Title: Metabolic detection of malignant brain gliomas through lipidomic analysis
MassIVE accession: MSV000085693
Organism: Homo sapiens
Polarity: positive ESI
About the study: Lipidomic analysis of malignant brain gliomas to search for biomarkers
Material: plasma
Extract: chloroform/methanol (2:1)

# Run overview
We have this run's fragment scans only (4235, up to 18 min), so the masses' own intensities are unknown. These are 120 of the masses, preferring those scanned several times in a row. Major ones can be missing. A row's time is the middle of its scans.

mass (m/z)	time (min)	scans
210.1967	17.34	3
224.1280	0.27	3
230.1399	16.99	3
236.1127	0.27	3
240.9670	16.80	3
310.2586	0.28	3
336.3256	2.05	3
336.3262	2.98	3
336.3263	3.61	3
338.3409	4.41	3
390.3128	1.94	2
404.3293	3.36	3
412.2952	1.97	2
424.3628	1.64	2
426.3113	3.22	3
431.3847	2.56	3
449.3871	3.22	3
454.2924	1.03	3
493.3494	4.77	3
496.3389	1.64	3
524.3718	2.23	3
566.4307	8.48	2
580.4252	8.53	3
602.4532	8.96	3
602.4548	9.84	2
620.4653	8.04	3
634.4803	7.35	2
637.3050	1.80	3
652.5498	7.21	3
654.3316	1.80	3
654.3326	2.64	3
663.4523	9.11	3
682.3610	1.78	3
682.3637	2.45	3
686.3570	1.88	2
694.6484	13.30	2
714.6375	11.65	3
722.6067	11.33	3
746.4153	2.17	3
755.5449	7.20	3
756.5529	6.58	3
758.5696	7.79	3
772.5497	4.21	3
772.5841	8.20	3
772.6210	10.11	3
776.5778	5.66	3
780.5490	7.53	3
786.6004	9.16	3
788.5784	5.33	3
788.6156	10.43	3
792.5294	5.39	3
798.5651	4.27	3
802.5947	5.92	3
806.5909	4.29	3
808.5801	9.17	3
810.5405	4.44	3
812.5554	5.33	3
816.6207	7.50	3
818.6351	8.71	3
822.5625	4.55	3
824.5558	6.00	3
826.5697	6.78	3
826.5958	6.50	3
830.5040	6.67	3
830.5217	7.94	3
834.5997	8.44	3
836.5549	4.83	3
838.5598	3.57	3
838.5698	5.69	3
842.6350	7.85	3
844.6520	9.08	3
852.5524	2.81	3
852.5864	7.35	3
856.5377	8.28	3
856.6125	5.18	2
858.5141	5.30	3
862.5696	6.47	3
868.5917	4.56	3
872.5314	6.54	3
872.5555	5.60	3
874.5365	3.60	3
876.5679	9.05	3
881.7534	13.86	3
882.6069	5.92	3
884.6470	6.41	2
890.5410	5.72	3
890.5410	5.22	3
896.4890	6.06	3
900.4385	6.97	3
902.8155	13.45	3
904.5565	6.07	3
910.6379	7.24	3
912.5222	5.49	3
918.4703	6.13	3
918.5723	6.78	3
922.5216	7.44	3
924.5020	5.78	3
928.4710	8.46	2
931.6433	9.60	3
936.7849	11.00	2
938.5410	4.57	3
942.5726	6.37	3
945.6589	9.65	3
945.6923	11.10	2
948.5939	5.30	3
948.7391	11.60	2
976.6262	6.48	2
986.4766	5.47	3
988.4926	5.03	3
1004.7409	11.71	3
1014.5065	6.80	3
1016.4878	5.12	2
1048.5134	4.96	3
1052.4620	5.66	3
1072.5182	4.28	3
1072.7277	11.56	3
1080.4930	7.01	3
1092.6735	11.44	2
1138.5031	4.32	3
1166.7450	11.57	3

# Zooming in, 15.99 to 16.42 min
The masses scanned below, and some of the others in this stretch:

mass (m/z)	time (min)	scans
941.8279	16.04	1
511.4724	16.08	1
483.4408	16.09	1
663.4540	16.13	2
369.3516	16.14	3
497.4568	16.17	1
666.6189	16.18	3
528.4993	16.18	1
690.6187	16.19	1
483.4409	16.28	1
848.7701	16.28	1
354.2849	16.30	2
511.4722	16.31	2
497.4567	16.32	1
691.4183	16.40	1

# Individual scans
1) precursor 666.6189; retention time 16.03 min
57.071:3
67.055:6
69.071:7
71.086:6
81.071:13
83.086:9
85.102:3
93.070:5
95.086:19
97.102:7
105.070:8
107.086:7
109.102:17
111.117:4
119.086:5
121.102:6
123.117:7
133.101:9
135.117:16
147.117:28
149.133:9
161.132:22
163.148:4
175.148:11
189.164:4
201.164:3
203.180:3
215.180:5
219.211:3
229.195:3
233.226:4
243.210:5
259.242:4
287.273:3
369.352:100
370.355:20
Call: Level 3: CE 18:2 | C45H76O2 | [M+NH4]+. Double-bond position and branching are not determined.
Peak assignments:
  m/z 369.352 C27H45+
  m/z 243.210 C18H27+
  m/z 233.226 C17H29+
  m/z 215.180 C16H23+
  m/z 189.164 C14H21+
  m/z 175.148 C13H19+
  m/z 161.132 C12H17+
  m/z 149.133 C11H17+
  m/z 147.117 C11H15+
  m/z 135.117 C10H15+
  m/z 133.101 C10H13+
  m/z 123.117 C9H15+
  m/z 121.102 C9H13+
  m/z 119.086 C9H11+
  m/z 109.102 C8H13+
  m/z 107.086 C8H11+
  m/z 105.070 C8H9+
  m/z 97.102 C7H13+
  m/z 95.086 C7H11+
  m/z 93.070 C7H9+
  m/z 83.086 C6H11+
  m/z 81.071 C6H9+
  m/z 71.086 C5H11+
  m/z 69.071 C5H9+
  m/z 67.055 C5H7+

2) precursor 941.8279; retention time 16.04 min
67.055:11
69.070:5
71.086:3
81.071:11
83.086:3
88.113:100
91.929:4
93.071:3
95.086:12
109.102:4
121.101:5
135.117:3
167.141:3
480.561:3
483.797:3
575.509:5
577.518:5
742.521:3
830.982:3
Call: Ion formula C59H109N2O6+; adduct and structure open. This ion alone may not settle the call.
Peak assignments:
  m/z 575.509 C37H67O4+
  m/z 121.101 C9H13+
  m/z 109.102 C8H13+
  m/z 95.086 C7H11+
  m/z 88.113 C5H14N+
  m/z 81.071 C6H9+
  m/z 69.070 C5H9+
  m/z 67.055 C5H7+

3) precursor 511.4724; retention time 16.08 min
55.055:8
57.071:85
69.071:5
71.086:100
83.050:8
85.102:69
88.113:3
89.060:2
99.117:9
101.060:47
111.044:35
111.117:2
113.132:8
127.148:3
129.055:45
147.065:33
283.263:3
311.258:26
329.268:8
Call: Ion formula C32H63O4+; adduct and structure open. Likely class: Fatty Acyls.
Peak assignments:
  m/z 329.268 C19H37O4+ loss of C13H26
  m/z 311.258 C19H35O3+
  m/z 147.065 C6H11O4+
  m/z 129.055 C6H9O3+
  m/z 113.132 C8H17+
  m/z 111.044 C6H7O2+
  m/z 101.060 C5H9O2+
  m/z 99.117 C7H15+
  m/z 85.102 C6H13+
  m/z 83.050 C5H7O+
  m/z 71.086 C5H11+
  m/z 69.071 C5H9+
  m/z 57.071 C4H9+
  m/z 55.055 C4H7+

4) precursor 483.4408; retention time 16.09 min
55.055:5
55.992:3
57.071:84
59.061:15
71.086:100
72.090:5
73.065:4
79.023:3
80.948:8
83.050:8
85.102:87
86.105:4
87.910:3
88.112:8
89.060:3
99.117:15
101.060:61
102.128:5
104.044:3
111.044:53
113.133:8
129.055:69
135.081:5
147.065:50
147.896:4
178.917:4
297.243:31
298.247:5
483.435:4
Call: Ion C30H59O4+, likely [M+H]+ of C30H58O4; structure open. Likely class: Fatty Acyls.
Peak assignments:
  m/z 297.243 C18H33O3+ loss of C12H26O
  m/z 147.065 C6H11O4+
  m/z 135.081 C9H11O+
  m/z 129.055 C6H9O3+
  m/z 113.133 C8H17+
  m/z 111.044 C6H7O2+
  m/z 101.060 C5H9O2+
  m/z 99.117 C7H15+
  m/z 85.102 C6H13+
  m/z 83.050 C5H7O+
  m/z 71.086 C5H11+
  m/z 57.071 C4H9+
  m/z 55.055 C4H7+
Chance of each structure for C30H58O4 [M+H]+:
  bis(10-methylundecyl) hexanedioate, CC(C)CCCCCCCCCOC(=O)CCCCC(=O)OCCCCCCCCCC(C)C (0.24)
  didodecyl hexanedioate, CCCCCCCCCCCCOC(=O)CCCCC(=O)OCCCCCCCCCCCC (0.09)
  bis(2-ethyldecyl) hexanedioate, CCCCCCCCC(CC)COC(=O)CCCCC(=O)OCC(CC)CCCCCCCC (0.05)
  bis(2-butyloctyl) hexanedioate, CCCCCCC(CCCC)COC(=O)CCCCC(=O)OCC(CCCC)CCCCCC (0.04)
  none of these (0.58)

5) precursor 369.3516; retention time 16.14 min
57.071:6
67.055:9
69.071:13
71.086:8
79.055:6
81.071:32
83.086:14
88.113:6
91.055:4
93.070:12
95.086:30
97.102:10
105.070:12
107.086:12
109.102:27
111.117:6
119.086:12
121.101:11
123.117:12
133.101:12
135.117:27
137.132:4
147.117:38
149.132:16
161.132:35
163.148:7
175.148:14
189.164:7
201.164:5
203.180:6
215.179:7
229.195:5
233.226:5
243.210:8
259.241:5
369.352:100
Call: Ion formula C27H45+; adduct and structure open. Likely class: Steroids and steroid derivatives. May be an in-source fragment.
Peak assignments:
  m/z 369.352 C27H45+ precursor
  m/z 259.241 C19H31+ loss of C8H14
  m/z 243.210 C18H27+ loss of C9H18
  m/z 233.226 C17H29+ loss of C10H16
  m/z 229.195 C17H25+ loss of C10H20
  m/z 215.179 C16H23+ loss of C11H22
  m/z 203.180 C15H23+ loss of C12H22
  m/z 201.164 C15H21+ loss of C12H24
  m/z 189.164 C14H21+ loss of C13H24
  m/z 175.148 C13H19+ loss of C14H26
  m/z 163.148 C12H19+
  m/z 161.132 C12H17+
  m/z 149.132 C11H17+
  m/z 147.117 C11H15+
  m/z 137.132 C10H17+
  m/z 135.117 C10H15+
  m/z 133.101 C10H13+
  m/z 123.117 C9H15+
  m/z 121.101 C9H13+
  m/z 119.086 C9H11+
  m/z 111.117 C8H15+
  m/z 109.102 C8H13+
  m/z 107.086 C8H11+
  m/z 105.070 C8H9+
  m/z 97.102 C7H13+
  m/z 95.086 C7H11+
  m/z 93.070 C7H9+
  m/z 91.055 C7H7+
  m/z 83.086 C6H11+
  m/z 81.071 C6H9+
  m/z 79.055 C6H7+
  m/z 71.086 C5H11+
  m/z 69.071 C5H9+
  m/z 67.055 C5H7+
  m/z 57.071 C4H9+

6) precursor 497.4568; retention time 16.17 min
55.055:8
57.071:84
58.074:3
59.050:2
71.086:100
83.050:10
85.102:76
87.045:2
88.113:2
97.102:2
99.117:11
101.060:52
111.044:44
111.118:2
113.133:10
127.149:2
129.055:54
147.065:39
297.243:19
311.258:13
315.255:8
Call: Ion formula C31H61O4+; adduct and structure open. Likely class: Fatty Acyls.
Peak assignments:
  m/z 315.255 C18H35O4+ loss of C13H26
  m/z 311.258 C19H35O3+ loss of C12H26O
  m/z 297.243 C18H33O3+
  m/z 147.065 C6H11O4+
  m/z 129.055 C6H9O3+
  m/z 113.133 C8H17+
  m/z 111.044 C6H7O2+
  m/z 101.060 C5H9O2+
  m/z 99.117 C7H15+
  m/z 85.102 C6H13+
  m/z 83.050 C5H7O+
  m/z 71.086 C5H11+
  m/z 57.071 C4H9+
  m/z 55.055 C4H7+

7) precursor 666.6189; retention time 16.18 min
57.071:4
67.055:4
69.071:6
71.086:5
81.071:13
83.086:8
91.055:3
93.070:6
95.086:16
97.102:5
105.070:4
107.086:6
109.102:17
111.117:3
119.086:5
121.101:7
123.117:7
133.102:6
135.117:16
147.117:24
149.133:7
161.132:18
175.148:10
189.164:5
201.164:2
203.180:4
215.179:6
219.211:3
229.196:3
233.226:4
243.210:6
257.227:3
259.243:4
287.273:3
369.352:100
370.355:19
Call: CE 18:2, C45H76O2, [M+NH4]+; cholesteryl ester by its class-specific fragments.
Peak assignments:
  m/z 369.352 C27H45+
  m/z 243.210 C18H27+
  m/z 215.179 C16H23+
  m/z 203.180 C15H23+
  m/z 189.164 C14H21+
  m/z 175.148 C13H19+
  m/z 161.132 C12H17+
  m/z 149.133 C11H17+
  m/z 147.117 C11H15+
  m/z 135.117 C10H15+
  m/z 133.102 C10H13+
  m/z 123.117 C9H15+
  m/z 121.101 C9H13+
  m/z 119.086 C9H11+
  m/z 109.102 C8H13+
  m/z 107.086 C8H11+
  m/z 105.070 C8H9+
  m/z 97.102 C7H13+
  m/z 95.086 C7H11+
  m/z 93.070 C7H9+
  m/z 83.086 C6H11+
  m/z 81.071 C6H9+
  m/z 71.086 C5H11+
  m/z 69.071 C5H9+
  m/z 67.055 C5H7+

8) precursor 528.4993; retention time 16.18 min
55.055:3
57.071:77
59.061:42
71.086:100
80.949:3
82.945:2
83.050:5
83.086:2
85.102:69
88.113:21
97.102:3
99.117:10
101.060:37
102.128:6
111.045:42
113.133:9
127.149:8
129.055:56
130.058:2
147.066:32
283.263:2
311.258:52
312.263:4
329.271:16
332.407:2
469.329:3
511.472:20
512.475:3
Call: Ion formula C32H66NO4+; adduct and structure open. Likely class: Fatty Acyls.
Peak assignments:
  m/z 511.472 C32H63O4+ loss of NH3
  m/z 329.271 C19H37O4+ loss of C13H29N
  m/z 147.066 C6H11O4+
  m/z 129.055 C6H9O3+
  m/z 127.149 C9H19+
  m/z 113.133 C8H17+
  m/z 111.045 C6H7O2+
  m/z 101.060 C5H9O2+
  m/z 99.117 C7H15+
  m/z 85.102 C6H13+
  m/z 83.050 C5H7O+
  m/z 71.086 C5H11+
  m/z 57.071 C4H9+

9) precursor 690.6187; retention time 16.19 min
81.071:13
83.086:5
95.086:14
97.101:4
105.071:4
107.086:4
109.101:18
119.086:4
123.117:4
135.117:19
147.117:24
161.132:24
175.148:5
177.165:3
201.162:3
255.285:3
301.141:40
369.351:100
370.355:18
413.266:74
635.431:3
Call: Lipid: CE 20:4 (C47H76O2, [M+NH4]+).
Peak assignments:
  m/z 369.351 C27H45+
  m/z 175.148 C13H19+
  m/z 161.132 C12H17+
  m/z 147.117 C11H15+
  m/z 135.117 C10H15+
  m/z 119.086 C9H11+
  m/z 109.101 C8H13+
  m/z 105.071 C8H9+
  m/z 95.086 C7H11+
  m/z 83.086 C6H11+
  m/z 81.071 C6H9+

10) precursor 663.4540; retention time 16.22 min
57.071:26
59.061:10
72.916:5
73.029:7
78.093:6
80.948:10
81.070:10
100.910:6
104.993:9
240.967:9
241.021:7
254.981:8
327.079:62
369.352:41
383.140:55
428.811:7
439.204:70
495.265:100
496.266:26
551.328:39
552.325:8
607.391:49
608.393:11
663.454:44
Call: [M+H]+ of C42H63O4P. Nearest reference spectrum Tris(2,4-di-tert-butylphenyl)phosphate, CC(C)(C)c1ccc(OP(=O)(Oc2ccc(C(C)(C)C)cc2C(C)(C)C)Oc2ccc(C(C)(C)C)cc2C(C)(C)C)c(C(C)(C)C)c1; the fit is partial, so an isomer is as likely. Compound class: Organic acids and derivatives > Organic phosphoric acids and derivatives.
Peak assignments:
  m/z 663.454 C42H64O4P+ precursor
  m/z 607.391 C38H56O4P+ loss of C4H8
  m/z 551.328 C34H48O4P+ loss of C8H16
  m/z 495.265 C30H40O4P+ loss of C12H24
  m/z 439.204 C26H32O4P+
  m/z 383.140 C22H24O4P+
  m/z 327.079 C18H16O4P+

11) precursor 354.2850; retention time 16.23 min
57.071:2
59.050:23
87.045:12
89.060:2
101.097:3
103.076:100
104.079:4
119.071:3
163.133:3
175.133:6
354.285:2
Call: Ion C17H40NO6+, likely [M+NH4]+ of C17H36O6; structure open. Likely class: Organooxygen compounds.
Peak assignments:
  m/z 354.285 C17H40NO6+ precursor
  m/z 175.133 C9H19O3+
  m/z 103.076 C5H11O2+
  m/z 87.045 C4H7O2+
  m/z 59.050 C3H7O+
Chance of each structure for C17H36O6 [M+NH4]+:
  CCCCOCCOCCOCOCCOCCOCCCC (0.42)
  none of these (0.58)

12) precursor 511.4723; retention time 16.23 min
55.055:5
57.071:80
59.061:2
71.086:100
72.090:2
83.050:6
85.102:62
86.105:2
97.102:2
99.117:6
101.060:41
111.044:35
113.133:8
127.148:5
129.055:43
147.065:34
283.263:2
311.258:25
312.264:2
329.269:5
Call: Ion formula C32H63O4+; adduct and structure open. Likely class: Fatty Acyls.
Peak assignments:
  m/z 329.269 C19H37O4+ loss of C13H26
  m/z 311.258 C19H35O3+
  m/z 147.065 C6H11O4+
  m/z 129.055 C6H9O3+
  m/z 127.148 C9H19+
  m/z 113.133 C8H17+
  m/z 111.044 C6H7O2+
  m/z 101.060 C5H9O2+
  m/z 99.117 C7H15+
  m/z 85.102 C6H13+
  m/z 83.050 C5H7O+
  m/z 71.086 C5H11+
  m/z 57.071 C4H9+
  m/z 55.055 C4H7+

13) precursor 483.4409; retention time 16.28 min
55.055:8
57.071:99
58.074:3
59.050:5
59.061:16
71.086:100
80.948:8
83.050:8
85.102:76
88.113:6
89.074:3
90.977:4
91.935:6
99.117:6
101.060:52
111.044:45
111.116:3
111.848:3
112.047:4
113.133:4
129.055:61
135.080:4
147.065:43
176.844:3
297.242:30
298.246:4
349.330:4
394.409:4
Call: Ion C30H59O4+, likely [M+H]+ of C30H58O4; structure open. Likely class: Fatty Acyls.
Peak assignments:
  m/z 297.242 C18H33O3+ loss of C12H26O
  m/z 147.065 C6H11O4+
  m/z 129.055 C6H9O3+
  m/z 111.044 C6H7O2+
  m/z 101.060 C5H9O2+
  m/z 99.117 C7H15+
  m/z 85.102 C6H13+
  m/z 83.050 C5H7O+
  m/z 71.086 C5H11+
  m/z 59.050 C3H7O+
  m/z 57.071 C4H9+
  m/z 55.055 C4H7+
Chance of each structure for C30H58O4 [M+H]+:
  bis(10-methylundecyl) hexanedioate, CC(C)CCCCCCCCCOC(=O)CCCCC(=O)OCCCCCCCCCC(C)C (0.24)
  didodecyl hexanedioate, CCCCCCCCCCCCOC(=O)CCCCC(=O)OCCCCCCCCCCCC (0.09)
  bis(2-ethyldecyl) hexanedioate, CCCCCCCCC(CC)COC(=O)CCCCC(=O)OCC(CC)CCCCCCCC (0.05)
  bis(2-butyloctyl) hexanedioate, CCCCCCC(CCCC)COC(=O)CCCCC(=O)OCC(CCCC)CCCCCC (0.04)
  none of these (0.58)

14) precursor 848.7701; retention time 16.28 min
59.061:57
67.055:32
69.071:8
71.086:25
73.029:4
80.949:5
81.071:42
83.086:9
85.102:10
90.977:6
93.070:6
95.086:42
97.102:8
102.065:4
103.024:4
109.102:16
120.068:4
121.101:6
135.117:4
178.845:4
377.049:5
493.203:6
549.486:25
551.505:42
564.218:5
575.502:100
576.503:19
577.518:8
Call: triacylglycerol; TG 50:2; C53H98O6; [M+NH4]+. Sum composition; the individual chains are not resolved.
Peak assignments:
  m/z 577.518 C37H69O4+
  m/z 575.502 C37H67O4+
  m/z 551.505 C35H67O4+
  m/z 549.486 C35H65O4+
  m/z 135.117 C10H15+
  m/z 121.101 C9H13+
  m/z 109.102 C8H13+
  m/z 97.102 C7H13+
  m/z 95.086 C7H11+
  m/z 93.070 C7H9+
  m/z 85.102 C6H13+
  m/z 83.086 C6H11+
  m/z 81.071 C6H9+
  m/z 73.029 C3H5O2+
  m/z 71.086 C5H11+
  m/z 69.071 C5H9+
  m/z 67.055 C5H7+

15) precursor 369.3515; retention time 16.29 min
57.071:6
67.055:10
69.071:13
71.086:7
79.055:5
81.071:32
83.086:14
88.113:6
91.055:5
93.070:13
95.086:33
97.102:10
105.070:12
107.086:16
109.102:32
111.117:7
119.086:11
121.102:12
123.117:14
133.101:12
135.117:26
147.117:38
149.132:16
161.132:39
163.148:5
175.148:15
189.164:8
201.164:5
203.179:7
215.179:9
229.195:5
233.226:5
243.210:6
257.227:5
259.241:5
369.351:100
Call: Ion formula C27H45+; adduct and structure open. Likely class: Steroids and steroid derivatives. May be an in-source fragment.
Peak assignments:
  m/z 369.351 C27H45+ precursor
  m/z 259.241 C19H31+ loss of C8H14
  m/z 257.227 C19H29+ loss of C8H16
  m/z 243.210 C18H27+ loss of C9H18
  m/z 233.226 C17H29+ loss of C10H16
  m/z 229.195 C17H25+ loss of C10H20
  m/z 215.179 C16H23+ loss of C11H22
  m/z 203.179 C15H23+ loss of C12H22
  m/z 201.164 C15H21+ loss of C12H24
  m/z 189.164 C14H21+ loss of C13H24
  m/z 175.148 C13H19+ loss of C14H26
  m/z 163.148 C12H19+
  m/z 161.132 C12H17+
  m/z 149.132 C11H17+
  m/z 147.117 C11H15+
  m/z 135.117 C10H15+
  m/z 133.101 C10H13+
  m/z 123.117 C9H15+
  m/z 121.102 C9H13+
  m/z 119.086 C9H11+
  m/z 111.117 C8H15+
  m/z 109.102 C8H13+
  m/z 107.086 C8H11+
  m/z 105.070 C8H9+
  m/z 97.102 C7H13+
  m/z 95.086 C7H11+
  m/z 93.070 C7H9+
  m/z 91.055 C7H7+
  m/z 83.086 C6H11+
  m/z 81.071 C6H9+
  m/z 79.055 C6H7+
  m/z 71.086 C5H11+
  m/z 69.071 C5H9+
  m/z 67.055 C5H7+
  m/z 57.071 C4H9+

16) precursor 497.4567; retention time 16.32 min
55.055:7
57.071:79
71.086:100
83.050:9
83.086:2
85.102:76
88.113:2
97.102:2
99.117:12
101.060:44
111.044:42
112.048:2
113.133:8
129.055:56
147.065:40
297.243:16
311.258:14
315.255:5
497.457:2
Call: Ion formula C31H61O4+; adduct and structure open. Likely class: Fatty Acyls.
Peak assignments:
  m/z 497.457 C31H61O4+ precursor
  m/z 315.255 C18H35O4+ loss of C13H26
  m/z 311.258 C19H35O3+ loss of C12H26O
  m/z 297.243 C18H33O3+
  m/z 147.065 C6H11O4+
  m/z 129.055 C6H9O3+
  m/z 113.133 C8H17+
  m/z 111.044 C6H7O2+
  m/z 101.060 C5H9O2+
  m/z 99.117 C7H15+
  m/z 85.102 C6H13+
  m/z 83.050 C5H7O+
  m/z 71.086 C5H11+
  m/z 57.071 C4H9+
  m/z 55.055 C4H7+

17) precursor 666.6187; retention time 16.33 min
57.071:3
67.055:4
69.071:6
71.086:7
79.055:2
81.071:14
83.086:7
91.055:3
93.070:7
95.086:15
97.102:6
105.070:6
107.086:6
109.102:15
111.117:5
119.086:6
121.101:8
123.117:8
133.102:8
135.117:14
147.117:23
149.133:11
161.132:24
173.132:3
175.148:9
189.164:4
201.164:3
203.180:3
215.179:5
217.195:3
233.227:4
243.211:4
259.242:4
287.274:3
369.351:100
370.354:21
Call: cholesteryl ester; CE 18:2; C45H76O2; [M+NH4]+.
Peak assignments:
  m/z 369.351 C27H45+
  m/z 243.211 C18H27+
  m/z 215.179 C16H23+
  m/z 189.164 C14H21+
  m/z 175.148 C13H19+
  m/z 161.132 C12H17+
  m/z 149.133 C11H17+
  m/z 147.117 C11H15+
  m/z 135.117 C10H15+
  m/z 133.102 C10H13+
  m/z 123.117 C9H15+
  m/z 121.101 C9H13+
  m/z 119.086 C9H11+
  m/z 111.117 C8H15+
  m/z 109.102 C8H13+
  m/z 107.086 C8H11+
  m/z 105.070 C8H9+
  m/z 97.102 C7H13+
  m/z 95.086 C7H11+
  m/z 93.070 C7H9+
  m/z 83.086 C6H11+
  m/z 81.071 C6H9+
  m/z 71.086 C5H11+
  m/z 69.071 C5H9+
  m/z 67.055 C5H7+

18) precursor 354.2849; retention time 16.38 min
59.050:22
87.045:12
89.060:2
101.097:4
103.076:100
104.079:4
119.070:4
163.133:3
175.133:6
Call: Ion C17H40NO6+, likely [M+NH4]+ of C17H36O6; structure open. Likely class: Organooxygen compounds.
Peak assignments:
  m/z 175.133 C9H19O3+
  m/z 103.076 C5H11O2+
  m/z 87.045 C4H7O2+
  m/z 59.050 C3H7O+
Chance of each structure for C17H36O6 [M+NH4]+:
  CCCCOCCOCCOCOCCOCCOCCCC (0.42)
  none of these (0.58)

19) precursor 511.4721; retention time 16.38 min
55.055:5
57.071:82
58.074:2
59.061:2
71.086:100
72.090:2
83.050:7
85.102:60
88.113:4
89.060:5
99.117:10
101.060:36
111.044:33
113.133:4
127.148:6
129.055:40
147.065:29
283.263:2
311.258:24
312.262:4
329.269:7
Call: Ion formula C32H63O4+; adduct and structure open. Likely class: Fatty Acyls.
Peak assignments:
  m/z 329.269 C19H37O4+ loss of C13H26
  m/z 311.258 C19H35O3+
  m/z 147.065 C6H11O4+
  m/z 129.055 C6H9O3+
  m/z 127.148 C9H19+
  m/z 113.133 C8H17+
  m/z 111.044 C6H7O2+
  m/z 101.060 C5H9O2+
  m/z 99.117 C7H15+
  m/z 85.102 C6H13+
  m/z 83.050 C5H7O+
  m/z 71.086 C5H11+
  m/z 57.071 C4H9+
  m/z 55.055 C4H7+

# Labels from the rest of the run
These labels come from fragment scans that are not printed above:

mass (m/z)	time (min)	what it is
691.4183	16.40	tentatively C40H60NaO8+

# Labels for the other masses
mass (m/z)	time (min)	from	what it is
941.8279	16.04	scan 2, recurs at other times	probably C59H109N2O6+ (perhaps background, or a peak's tail)
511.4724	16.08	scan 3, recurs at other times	C32H63O4+ (perhaps background, or a peak's tail)
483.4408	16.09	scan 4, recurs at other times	probably C30H58O4 [M+H]+ (perhaps background, or a peak's tail)
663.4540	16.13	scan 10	tentatively Tris(2,4-di-tert-butylphenyl)phosphate or an isomer, C42H63O4P [M+H]+, usually a lab contaminant
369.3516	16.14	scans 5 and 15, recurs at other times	C27H45+ (perhaps background, or a peak's tail)
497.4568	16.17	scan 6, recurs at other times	C31H61O4+ (perhaps background, or a peak's tail)
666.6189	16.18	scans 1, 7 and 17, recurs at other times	CE 18:2, C45H76O2 [M+NH4]+ (perhaps background, or a peak's tail)
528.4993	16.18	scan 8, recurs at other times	C32H66NO4+ (perhaps background, or a peak's tail)
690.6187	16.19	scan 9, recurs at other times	CE 20:4, C47H76O2 [M+NH4]+ (perhaps background, or a peak's tail)
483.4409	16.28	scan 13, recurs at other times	probably C30H58O4 [M+H]+ (perhaps background, or a peak's tail)
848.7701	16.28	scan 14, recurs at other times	TG 50:2, C53H98O6 [M+NH4]+ (perhaps background, or a peak's tail)
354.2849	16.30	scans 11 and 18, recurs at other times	probably C17H36O6 [M+NH4]+ (perhaps background, or a peak's tail)
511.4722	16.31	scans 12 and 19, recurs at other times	C32H63O4+ (perhaps background, or a peak's tail)
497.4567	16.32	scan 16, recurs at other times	C31H61O4+ (perhaps background, or a peak's tail)